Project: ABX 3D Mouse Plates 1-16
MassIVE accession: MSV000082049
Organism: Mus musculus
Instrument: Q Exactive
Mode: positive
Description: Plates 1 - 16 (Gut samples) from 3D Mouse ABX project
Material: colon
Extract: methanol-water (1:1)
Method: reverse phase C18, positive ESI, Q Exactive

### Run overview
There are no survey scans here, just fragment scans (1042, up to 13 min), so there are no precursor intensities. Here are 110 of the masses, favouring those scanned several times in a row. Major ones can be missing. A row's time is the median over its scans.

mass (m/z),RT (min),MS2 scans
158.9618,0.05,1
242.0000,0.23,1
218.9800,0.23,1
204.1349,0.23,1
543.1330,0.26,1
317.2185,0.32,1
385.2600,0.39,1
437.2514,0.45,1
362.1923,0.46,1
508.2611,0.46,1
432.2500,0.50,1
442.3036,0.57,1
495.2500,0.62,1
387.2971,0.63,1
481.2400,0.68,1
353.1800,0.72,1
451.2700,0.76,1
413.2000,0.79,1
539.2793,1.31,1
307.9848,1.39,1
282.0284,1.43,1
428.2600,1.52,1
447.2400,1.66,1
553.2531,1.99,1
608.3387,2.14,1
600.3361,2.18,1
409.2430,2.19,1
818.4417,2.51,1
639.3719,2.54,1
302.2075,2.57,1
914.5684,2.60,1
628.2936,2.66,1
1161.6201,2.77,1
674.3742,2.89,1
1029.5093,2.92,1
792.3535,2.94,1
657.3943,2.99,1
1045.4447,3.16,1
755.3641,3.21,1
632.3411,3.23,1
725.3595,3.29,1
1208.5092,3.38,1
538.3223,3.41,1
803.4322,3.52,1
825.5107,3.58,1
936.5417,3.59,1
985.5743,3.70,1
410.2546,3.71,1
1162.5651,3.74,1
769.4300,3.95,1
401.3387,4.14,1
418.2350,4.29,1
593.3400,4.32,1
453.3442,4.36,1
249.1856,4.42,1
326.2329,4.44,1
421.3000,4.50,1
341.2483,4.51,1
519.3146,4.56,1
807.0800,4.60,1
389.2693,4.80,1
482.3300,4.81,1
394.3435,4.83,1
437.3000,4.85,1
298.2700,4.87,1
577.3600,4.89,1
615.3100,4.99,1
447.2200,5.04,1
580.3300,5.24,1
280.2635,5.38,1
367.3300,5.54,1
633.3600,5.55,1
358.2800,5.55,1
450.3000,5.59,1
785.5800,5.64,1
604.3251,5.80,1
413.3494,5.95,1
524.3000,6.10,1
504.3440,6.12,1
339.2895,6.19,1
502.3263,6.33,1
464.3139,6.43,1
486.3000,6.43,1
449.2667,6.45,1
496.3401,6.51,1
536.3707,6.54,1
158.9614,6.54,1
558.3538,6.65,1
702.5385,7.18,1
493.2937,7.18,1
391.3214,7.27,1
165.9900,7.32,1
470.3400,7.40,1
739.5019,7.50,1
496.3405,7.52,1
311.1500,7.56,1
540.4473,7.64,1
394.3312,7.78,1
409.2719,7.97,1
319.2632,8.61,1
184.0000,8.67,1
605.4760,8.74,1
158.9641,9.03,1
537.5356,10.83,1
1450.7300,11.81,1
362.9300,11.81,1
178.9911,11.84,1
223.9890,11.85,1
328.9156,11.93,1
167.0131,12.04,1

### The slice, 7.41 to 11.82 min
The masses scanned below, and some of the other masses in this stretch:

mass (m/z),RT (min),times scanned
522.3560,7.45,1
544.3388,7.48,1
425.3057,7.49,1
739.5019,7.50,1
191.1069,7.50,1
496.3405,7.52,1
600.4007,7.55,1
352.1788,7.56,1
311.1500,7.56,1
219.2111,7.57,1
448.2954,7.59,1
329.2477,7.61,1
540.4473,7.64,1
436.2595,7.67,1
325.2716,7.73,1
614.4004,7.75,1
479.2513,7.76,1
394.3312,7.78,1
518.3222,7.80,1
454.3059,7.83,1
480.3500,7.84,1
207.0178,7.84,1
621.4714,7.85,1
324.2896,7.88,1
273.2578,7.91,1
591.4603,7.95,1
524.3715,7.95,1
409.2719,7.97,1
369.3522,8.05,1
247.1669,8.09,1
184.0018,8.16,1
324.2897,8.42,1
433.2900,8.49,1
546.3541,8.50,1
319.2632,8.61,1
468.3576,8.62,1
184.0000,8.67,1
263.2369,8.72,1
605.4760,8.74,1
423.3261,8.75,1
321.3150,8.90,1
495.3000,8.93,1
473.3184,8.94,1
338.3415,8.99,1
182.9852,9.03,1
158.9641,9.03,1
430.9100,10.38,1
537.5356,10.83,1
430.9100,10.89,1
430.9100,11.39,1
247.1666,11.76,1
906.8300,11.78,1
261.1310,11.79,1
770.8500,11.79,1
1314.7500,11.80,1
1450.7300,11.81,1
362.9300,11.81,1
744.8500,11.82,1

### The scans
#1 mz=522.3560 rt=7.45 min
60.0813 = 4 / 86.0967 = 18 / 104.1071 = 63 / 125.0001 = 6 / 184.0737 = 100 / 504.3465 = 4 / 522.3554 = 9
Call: Level 3: LPC 18:1 | C26H52NO7P | [M+H]+. Double-bond position and branching are not determined.
Peaks:
- 522.3554 C26H53NO7P+ precursor
- 184.0737 C5H15NO4P+
- 125.0001 C2H6O4P+
- 104.1071 C5H14NO+
- 86.0967 C5H12N+

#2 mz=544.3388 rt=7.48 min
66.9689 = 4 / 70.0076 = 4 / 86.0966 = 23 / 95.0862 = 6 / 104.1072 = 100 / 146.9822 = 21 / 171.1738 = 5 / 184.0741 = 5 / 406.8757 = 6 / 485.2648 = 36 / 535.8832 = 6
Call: Elutes with scan 1, and together they fit one molecule, C26H52NO7P, as [M+H]+ there and [M+Na]+ here. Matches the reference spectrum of LPC 18:1: C26H52NO7P, ion [M+Na]+. Belongs to lysophosphatidylcholine.
Peaks:
- 485.2648 C23H43NaO7P+ (loss of C3H9N)
- 146.9822 C2H5NaO4P+
- 104.1072 C5H14NO+
- 95.0862 C7H11+
- 86.0966 C5H12N+

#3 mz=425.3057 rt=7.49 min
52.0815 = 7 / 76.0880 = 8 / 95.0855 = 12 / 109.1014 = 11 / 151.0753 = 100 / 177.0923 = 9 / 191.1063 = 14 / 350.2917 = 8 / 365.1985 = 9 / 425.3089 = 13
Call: Composition C28H41O3+; not identified further. Confidence 0.98.
Peaks:
- 425.3089 C28H41O3+ precursor
- 191.1063 C12H15O2+
- 177.0923 C11H13O2+
- 151.0753 C9H11O2+
- 109.1014 C8H13+
- 95.0855 C7H11+

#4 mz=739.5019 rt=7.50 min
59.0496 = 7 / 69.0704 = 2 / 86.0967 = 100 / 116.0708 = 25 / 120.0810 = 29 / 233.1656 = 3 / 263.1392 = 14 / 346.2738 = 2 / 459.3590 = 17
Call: Likely formula C42H66N4O7 ([M+H]+, ion C42H67N4O7+). Confidence 0.92. Class: Carboxylic acids and derivatives.
Peaks:
- 459.3590 C28H47N2O3+
- 263.1392 C14H19N2O3+
- 120.0810 C8H10N+
- 116.0708 C5H10NO2+
- 86.0967 C5H12N+
- 59.0496 C3H7O+
Chance of each structure for C42H66N4O7 [M+H]+:
- CCCCCC=CCC=CCCCCCCCC(=O)NC(C(=O)NC(C(=O)NC(Cc1ccccc1)C(=O)N1CCCC1C(=O)O)C(C)CC)C(C)O (in silico), p=18%
- none of these, p=82%

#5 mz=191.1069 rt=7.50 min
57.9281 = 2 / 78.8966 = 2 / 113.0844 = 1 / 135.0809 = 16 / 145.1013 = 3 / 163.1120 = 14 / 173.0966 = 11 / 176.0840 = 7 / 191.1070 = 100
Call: Composition C12H15O2+; not identified further. Confidence 1.00.
Peaks:
- 191.1070 C12H15O2+ precursor
- 176.0840 C11H12O2+•
- 173.0966 C12H13O+ (loss of H2O)
- 163.1120 C11H15O+ (loss of CO)
- 145.1013 C11H13+ (loss of CH2O2)
- 135.0809 C9H11O+ (loss of C3H4O)

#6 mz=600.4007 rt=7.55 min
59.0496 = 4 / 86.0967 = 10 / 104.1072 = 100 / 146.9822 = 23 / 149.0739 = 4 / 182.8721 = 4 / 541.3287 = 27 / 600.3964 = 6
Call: Likely formula C30H60NO7P ([M+Na]+, ion C30H60NNaO7P+). Confidence 0.98. Class: Glycerophospholipids.
Peaks:
- 600.3964 C30H60NNaO7P+ precursor
- 541.3287 C27H51NaO7P+ (loss of C3H9N)
- 146.9822 C2H5NaO4P+
- 104.1072 C5H14NO+
- 86.0967 C5H12N+
- 59.0496 C3H7O+

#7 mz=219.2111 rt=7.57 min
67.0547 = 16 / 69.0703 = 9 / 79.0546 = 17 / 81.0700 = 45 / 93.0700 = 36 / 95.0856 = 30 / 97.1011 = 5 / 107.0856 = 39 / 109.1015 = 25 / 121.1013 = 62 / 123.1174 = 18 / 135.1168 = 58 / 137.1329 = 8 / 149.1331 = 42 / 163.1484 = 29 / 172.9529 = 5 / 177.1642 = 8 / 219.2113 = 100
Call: Composition C16H27+; not identified further. Confidence 1.00.
Peaks:
- 219.2113 C16H27+ precursor
- 177.1642 C13H21+ (loss of C3H6)
- 163.1484 C12H19+ (loss of C4H8)
- 149.1331 C11H17+ (loss of C5H10)
- 137.1329 C10H17+ (loss of C6H10)
- 135.1168 C10H15+ (loss of C6H12)
- 123.1174 C9H15+ (loss of C7H12)
- 121.1013 C9H13+ (loss of C7H14)
- 109.1015 C8H13+
- 107.0856 C8H11+
- 97.1011 C7H13+
- 95.0856 C7H11+
- 93.0700 C7H9+
- 81.0700 C6H9+
- 79.0546 C6H7+
- 69.0703 C5H9+
- 67.0547 C5H7+

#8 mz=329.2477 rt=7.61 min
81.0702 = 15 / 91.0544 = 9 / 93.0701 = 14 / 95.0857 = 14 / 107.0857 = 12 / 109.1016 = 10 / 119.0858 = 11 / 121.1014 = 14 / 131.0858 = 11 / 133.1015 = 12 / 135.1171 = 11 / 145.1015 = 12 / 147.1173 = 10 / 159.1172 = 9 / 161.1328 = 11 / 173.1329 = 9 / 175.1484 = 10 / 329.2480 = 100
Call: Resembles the [M+H]+ spectrum of 2-Androstenone (CC12CCC3C(CCC4CC=CCC43C)C1CCC2=O, m/z 273.2213); the precursor differs by +C3H4O. Likely C22H32O2, observed as [M+H]+. The link is tentative.
Peaks:
- 329.2480 C22H33O2+ precursor
- 175.1484 C13H19+
- 173.1329 C13H17+
- 161.1328 C12H17+
- 159.1172 C12H15+
- 147.1173 C11H15+
- 145.1015 C11H13+
- 135.1171 C10H15+
- 133.1015 C10H13+
- 131.0858 C10H11+
- 121.1014 C9H13+
- 119.0858 C9H11+
- 109.1016 C8H13+
- 107.0857 C8H11+
- 95.0857 C7H11+
- 93.0701 C7H9+
- 91.0544 C7H7+
- 81.0702 C6H9+

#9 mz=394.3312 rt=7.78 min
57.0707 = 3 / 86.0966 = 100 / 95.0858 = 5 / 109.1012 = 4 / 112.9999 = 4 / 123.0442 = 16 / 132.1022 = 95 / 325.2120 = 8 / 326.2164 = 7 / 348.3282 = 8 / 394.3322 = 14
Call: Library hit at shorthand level: FA 18:2 amide of leucine | C24H43NO3 | [M+H]+. Class: N-acyl amide.
Peaks:
- 394.3322 C24H44NO3+ precursor
- 132.1022 C6H14NO2+
- 123.0442 C7H7O2+
- 109.1012 C8H13+
- 95.0858 C7H11+
- 86.0966 C5H12N+

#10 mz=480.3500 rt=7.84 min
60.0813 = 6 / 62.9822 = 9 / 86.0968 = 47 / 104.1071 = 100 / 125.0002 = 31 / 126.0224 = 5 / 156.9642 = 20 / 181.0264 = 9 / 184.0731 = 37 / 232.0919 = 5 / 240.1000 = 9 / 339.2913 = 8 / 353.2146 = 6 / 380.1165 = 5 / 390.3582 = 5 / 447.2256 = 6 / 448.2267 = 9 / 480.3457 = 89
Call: By mass alone: 104.1071 C5H14NO+, 86.0968 C5H12N+, 60.0813 C3H10N+. Possible markers: 104.1071 (choline). Formula: undetermined. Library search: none.

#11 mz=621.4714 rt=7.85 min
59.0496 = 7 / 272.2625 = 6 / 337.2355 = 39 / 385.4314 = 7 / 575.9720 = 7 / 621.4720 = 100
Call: Best ion formula, uncertain: C35H66NaO7+. Confidence 0.67.
Peaks:
- 621.4720 C35H66NaO7+ precursor
- 337.2355 C18H34NaO4+
- 59.0496 C3H7O+

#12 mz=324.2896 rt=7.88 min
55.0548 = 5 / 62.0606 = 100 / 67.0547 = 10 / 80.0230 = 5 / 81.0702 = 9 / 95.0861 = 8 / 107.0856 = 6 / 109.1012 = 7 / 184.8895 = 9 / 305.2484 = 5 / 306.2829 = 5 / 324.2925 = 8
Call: Lipid NAE 18:2 (C20H37NO2, [M+H]+); chains and positions are not fixed. Confidence 0.96.
Peaks:
- 324.2925 C20H38NO2+ precursor
- 109.1012 C8H13+
- 107.0856 C8H11+
- 95.0861 C7H11+
- 81.0702 C6H9+
- 67.0547 C5H7+
- 62.0606 C2H8NO+
- 55.0548 C4H7+

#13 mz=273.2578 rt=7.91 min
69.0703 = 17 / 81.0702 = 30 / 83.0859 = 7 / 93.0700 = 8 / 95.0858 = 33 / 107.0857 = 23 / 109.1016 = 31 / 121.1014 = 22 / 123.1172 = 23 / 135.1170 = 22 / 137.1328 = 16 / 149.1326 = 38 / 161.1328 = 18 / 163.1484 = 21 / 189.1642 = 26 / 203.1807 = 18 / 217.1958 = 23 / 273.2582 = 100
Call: Composition C20H33+; not identified further. Confidence 1.00.
Peaks:
- 273.2582 C20H33+ precursor
- 217.1958 C16H25+ (loss of C4H8)
- 203.1807 C15H23+ (loss of C5H10)
- 189.1642 C14H21+ (loss of C6H12)
- 163.1484 C12H19+
- 161.1328 C12H17+
- 149.1326 C11H17+
- 137.1328 C10H17+
- 135.1170 C10H15+
- 123.1172 C9H15+
- 121.1014 C9H13+
- 109.1016 C8H13+
- 107.0857 C8H11+
- 95.0858 C7H11+
- 93.0700 C7H9+
- 83.0859 C6H11+
- 81.0702 C6H9+
- 69.0703 C5H9+

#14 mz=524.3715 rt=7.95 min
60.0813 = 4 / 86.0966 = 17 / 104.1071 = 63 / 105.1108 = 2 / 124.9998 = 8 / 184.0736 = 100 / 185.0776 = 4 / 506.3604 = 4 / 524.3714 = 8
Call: LPC 18:0, C26H54NO7P, [M+H]+; lysophosphatidylcholine by its class-specific fragments.
Peaks:
- 524.3714 C26H55NO7P+ precursor
- 184.0736 C5H15NO4P+
- 124.9998 C2H6O4P+
- 104.1071 C5H14NO+
- 86.0966 C5H12N+
- 60.0813 C3H10N+

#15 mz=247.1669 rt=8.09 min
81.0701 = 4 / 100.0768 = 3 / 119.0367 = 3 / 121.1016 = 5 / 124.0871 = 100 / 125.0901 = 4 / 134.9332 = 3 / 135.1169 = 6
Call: Composition C12H19N6+; not identified further. Confidence 0.98.
Peaks:
- 124.0871 C6H10N3+
- 81.0701 C6H9+

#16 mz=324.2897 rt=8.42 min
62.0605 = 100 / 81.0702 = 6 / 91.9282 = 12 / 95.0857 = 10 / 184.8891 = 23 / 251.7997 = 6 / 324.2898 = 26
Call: NAE 18:2, C20H37NO2, [M+H]+; N-acylethanolamine by its class-specific fragments. The chain is known only by its carbons and double bonds.
Peaks:
- 324.2898 C20H38NO2+ precursor
- 95.0857 C7H11+
- 81.0702 C6H9+
- 62.0605 C2H8NO+

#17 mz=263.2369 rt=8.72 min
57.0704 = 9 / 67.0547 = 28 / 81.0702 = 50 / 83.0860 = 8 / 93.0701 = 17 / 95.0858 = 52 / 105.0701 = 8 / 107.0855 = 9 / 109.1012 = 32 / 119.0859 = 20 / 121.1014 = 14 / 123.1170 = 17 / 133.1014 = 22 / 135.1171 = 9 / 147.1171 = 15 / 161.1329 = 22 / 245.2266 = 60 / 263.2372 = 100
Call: Composition C18H31O+; not identified further. Confidence 1.00. Class: Fatty Acyls.
Peaks:
- 263.2372 C18H31O+ precursor
- 245.2266 C18H29+ (loss of H2O)
- 161.1329 C12H17+
- 147.1171 C11H15+
- 135.1171 C10H15+
- 133.1014 C10H13+
- 123.1170 C9H15+
- 121.1014 C9H13+
- 119.0859 C9H11+
- 109.1012 C8H13+
- 107.0855 C8H11+
- 105.0701 C8H9+
- 95.0858 C7H11+
- 93.0701 C7H9+
- 83.0860 C6H11+
- 81.0702 C6H9+
- 67.0547 C5H7+
- 57.0704 C4H9+

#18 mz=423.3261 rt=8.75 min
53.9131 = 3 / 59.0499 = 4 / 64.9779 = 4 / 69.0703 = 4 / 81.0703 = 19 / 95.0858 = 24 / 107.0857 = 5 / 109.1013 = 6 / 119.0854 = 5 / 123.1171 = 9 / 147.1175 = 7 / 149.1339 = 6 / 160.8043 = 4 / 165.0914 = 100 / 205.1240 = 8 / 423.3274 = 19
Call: Composition C29H43O2+; not identified further. Confidence 1.00. Class: Prenol lipids.
Peaks:
- 423.3274 C29H43O2+ precursor
- 165.0914 C10H13O2+
- 147.1175 C11H15+
- 123.1171 C9H15+
- 119.0854 C9H11+
- 109.1013 C8H13+
- 107.0857 C8H11+
- 95.0858 C7H11+
- 81.0703 C6H9+
- 69.0703 C5H9+
- 59.0499 C3H7O+
Chance of each structure:
- CC(C)=CCCC(C)=CC=CC(C)=CCCC1(C)CCc2c(C)c(O)c(C)c(C)c2O1 as [M+H]+, p=22%
- Vatiquinone, CC(C)=CCCC(C)=CCCC(C)=CCCC(C)(O)CCC1=C(C)C(=O)C(C)=C(C)C1=O as [M+H-H2O]+, p=21%
- none of these, p=57%

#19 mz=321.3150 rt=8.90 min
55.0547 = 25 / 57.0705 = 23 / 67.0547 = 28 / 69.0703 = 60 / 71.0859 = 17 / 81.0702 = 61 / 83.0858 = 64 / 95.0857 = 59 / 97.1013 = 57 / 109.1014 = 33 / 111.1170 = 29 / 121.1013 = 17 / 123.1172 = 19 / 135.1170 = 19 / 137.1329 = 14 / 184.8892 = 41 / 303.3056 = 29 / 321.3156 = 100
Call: Composition C22H41O+; not identified further. Confidence 1.00. Class: Fatty Acyls.
Peaks:
- 321.3156 C22H41O+ precursor
- 303.3056 C22H39+ (loss of H2O)
- 137.1329 C10H17+
- 135.1170 C10H15+
- 123.1172 C9H15+
- 121.1013 C9H13+
- 111.1170 C8H15+
- 109.1014 C8H13+
- 97.1013 C7H13+
- 95.0857 C7H11+
- 83.0858 C6H11+
- 81.0702 C6H9+
- 71.0859 C5H11+
- 69.0703 C5H9+
- 67.0547 C5H7+
- 57.0705 C4H9+
- 55.0547 C4H7+

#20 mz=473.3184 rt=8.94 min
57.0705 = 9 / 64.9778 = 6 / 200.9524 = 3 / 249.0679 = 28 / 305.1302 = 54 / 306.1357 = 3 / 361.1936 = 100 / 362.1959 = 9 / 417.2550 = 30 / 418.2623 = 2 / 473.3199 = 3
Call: Likely formula C29H45O3P ([M+H]+, ion C29H46O3P+). Confidence 0.93. Class: Benzene and substituted derivatives.
Peaks:
- 473.3199 C29H46O3P+ precursor
- 417.2550 C25H38O3P+ (loss of C4H8)
- 361.1936 C21H30O3P+
- 305.1302 C17H22O3P+
- 249.0679 C13H14O3P+
- 57.0705 C4H9+
Chance of each structure for C29H45O3P [M+H]+:
- CC(C)(C)c1ccc(OP(C)(=O)Oc2ccc(C(C)(C)C)cc2C(C)(C)C)c(C(C)(C)C)c1, p=25%
- bis(2,4-ditert-butylphenyl) methyl phosphite, COP(Oc1ccc(C(C)(C)C)cc1C(C)(C)C)Oc1ccc(C(C)(C)C)cc1C(C)(C)C, p=14%
- Cc1cc(C(C)(C)C)c(OP(O)Oc2ccc(C(C)(C)C)cc2C(C)(C)C)c(C(C)(C)C)c1, p=11%
- none of these, p=50%

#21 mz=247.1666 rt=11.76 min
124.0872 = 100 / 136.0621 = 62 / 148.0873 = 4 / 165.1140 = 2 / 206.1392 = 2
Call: Composition C12H19N6+; not identified further. Another ion of the same compound would help confirm this. Confidence 0.91.
Peaks:
- 136.0621 C5H6N5+
- 124.0872 C6H10N3+

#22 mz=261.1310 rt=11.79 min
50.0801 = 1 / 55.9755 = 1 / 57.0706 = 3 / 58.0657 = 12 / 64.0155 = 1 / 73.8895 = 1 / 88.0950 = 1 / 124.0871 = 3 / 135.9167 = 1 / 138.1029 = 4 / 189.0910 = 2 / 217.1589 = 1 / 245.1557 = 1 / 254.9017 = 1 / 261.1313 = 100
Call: By mass alone: 138.1029 C7H12N3+, 124.0871 C6H10N3+, 58.0657 C3H8N+, 57.0706 C4H9+. Ranked ion formulas (unconfirmed): C8H17N6O4+ 0.25. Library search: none.

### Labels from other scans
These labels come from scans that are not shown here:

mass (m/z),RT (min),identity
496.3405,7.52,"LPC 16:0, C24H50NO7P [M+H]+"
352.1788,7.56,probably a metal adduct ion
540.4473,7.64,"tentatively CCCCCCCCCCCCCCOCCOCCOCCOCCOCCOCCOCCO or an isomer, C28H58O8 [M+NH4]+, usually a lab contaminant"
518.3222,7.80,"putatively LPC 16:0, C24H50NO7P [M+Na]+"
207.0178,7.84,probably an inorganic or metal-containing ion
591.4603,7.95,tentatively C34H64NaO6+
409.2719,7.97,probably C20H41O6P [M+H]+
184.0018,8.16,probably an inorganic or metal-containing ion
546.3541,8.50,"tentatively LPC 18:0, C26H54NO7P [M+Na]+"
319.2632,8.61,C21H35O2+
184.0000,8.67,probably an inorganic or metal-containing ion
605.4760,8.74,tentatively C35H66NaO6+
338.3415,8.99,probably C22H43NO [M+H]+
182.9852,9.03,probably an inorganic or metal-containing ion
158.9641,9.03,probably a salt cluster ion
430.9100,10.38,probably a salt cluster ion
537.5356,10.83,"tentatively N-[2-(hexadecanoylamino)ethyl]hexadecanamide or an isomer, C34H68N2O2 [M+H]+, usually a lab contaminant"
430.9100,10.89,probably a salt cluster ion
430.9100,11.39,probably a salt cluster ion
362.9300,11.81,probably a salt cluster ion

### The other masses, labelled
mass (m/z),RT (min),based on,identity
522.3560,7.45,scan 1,"LPC 18:1, C26H52NO7P [M+H]+"
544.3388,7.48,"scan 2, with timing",probably [M+Na]+ of the molecule that gives 522.3560 (LPC 18:1)
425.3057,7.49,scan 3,C28H41O3+
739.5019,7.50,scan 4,probably C42H66N4O7 [M+H]+
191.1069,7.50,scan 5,C12H15O2+
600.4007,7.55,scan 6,probably C30H60NO7P [M+Na]+
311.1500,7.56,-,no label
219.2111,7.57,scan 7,C16H27+
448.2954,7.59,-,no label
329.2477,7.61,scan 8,probably C22H32O2 [M+H]+
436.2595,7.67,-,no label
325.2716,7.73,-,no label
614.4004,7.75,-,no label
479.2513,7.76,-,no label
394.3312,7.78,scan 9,"putatively FA 18:2 amide of leucine, C24H43NO3 [M+H]+"
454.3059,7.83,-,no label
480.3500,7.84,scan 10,no label
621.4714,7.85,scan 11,tentatively C35H66NaO7+
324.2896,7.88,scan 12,"NAE 18:2, C20H37NO2 [M+H]+"
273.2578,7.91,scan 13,C20H33+
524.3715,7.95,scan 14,"LPC 18:0, C26H54NO7P [M+H]+"
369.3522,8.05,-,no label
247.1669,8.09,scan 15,C12H19N6+
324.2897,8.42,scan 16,"NAE 18:2, C20H37NO2 [M+H]+"
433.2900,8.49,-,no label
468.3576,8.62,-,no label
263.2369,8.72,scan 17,C18H31O+
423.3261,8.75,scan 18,C29H43O2+
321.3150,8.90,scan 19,C22H41O+
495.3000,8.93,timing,probably [M+Na]+ of the molecule that gives 473.3184 (C29H45O3P)
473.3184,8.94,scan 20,probably C29H45O3P [M+H]+
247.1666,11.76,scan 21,probably C12H19N6+
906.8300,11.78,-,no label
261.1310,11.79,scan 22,no label
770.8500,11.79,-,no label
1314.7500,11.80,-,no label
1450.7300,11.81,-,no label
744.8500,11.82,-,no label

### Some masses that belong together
- At 7.45 min, 2 masses probably come from one molecule, LPC 18:1 (C26H52NO7P): 522.3560 [M+H]+ and 544.3388 [M+Na]+.
- At 8.94 min, 2 masses probably come from one molecule, C29H45O3P: 473.3184 [M+H]+ and 495.3000 [M+Na]+.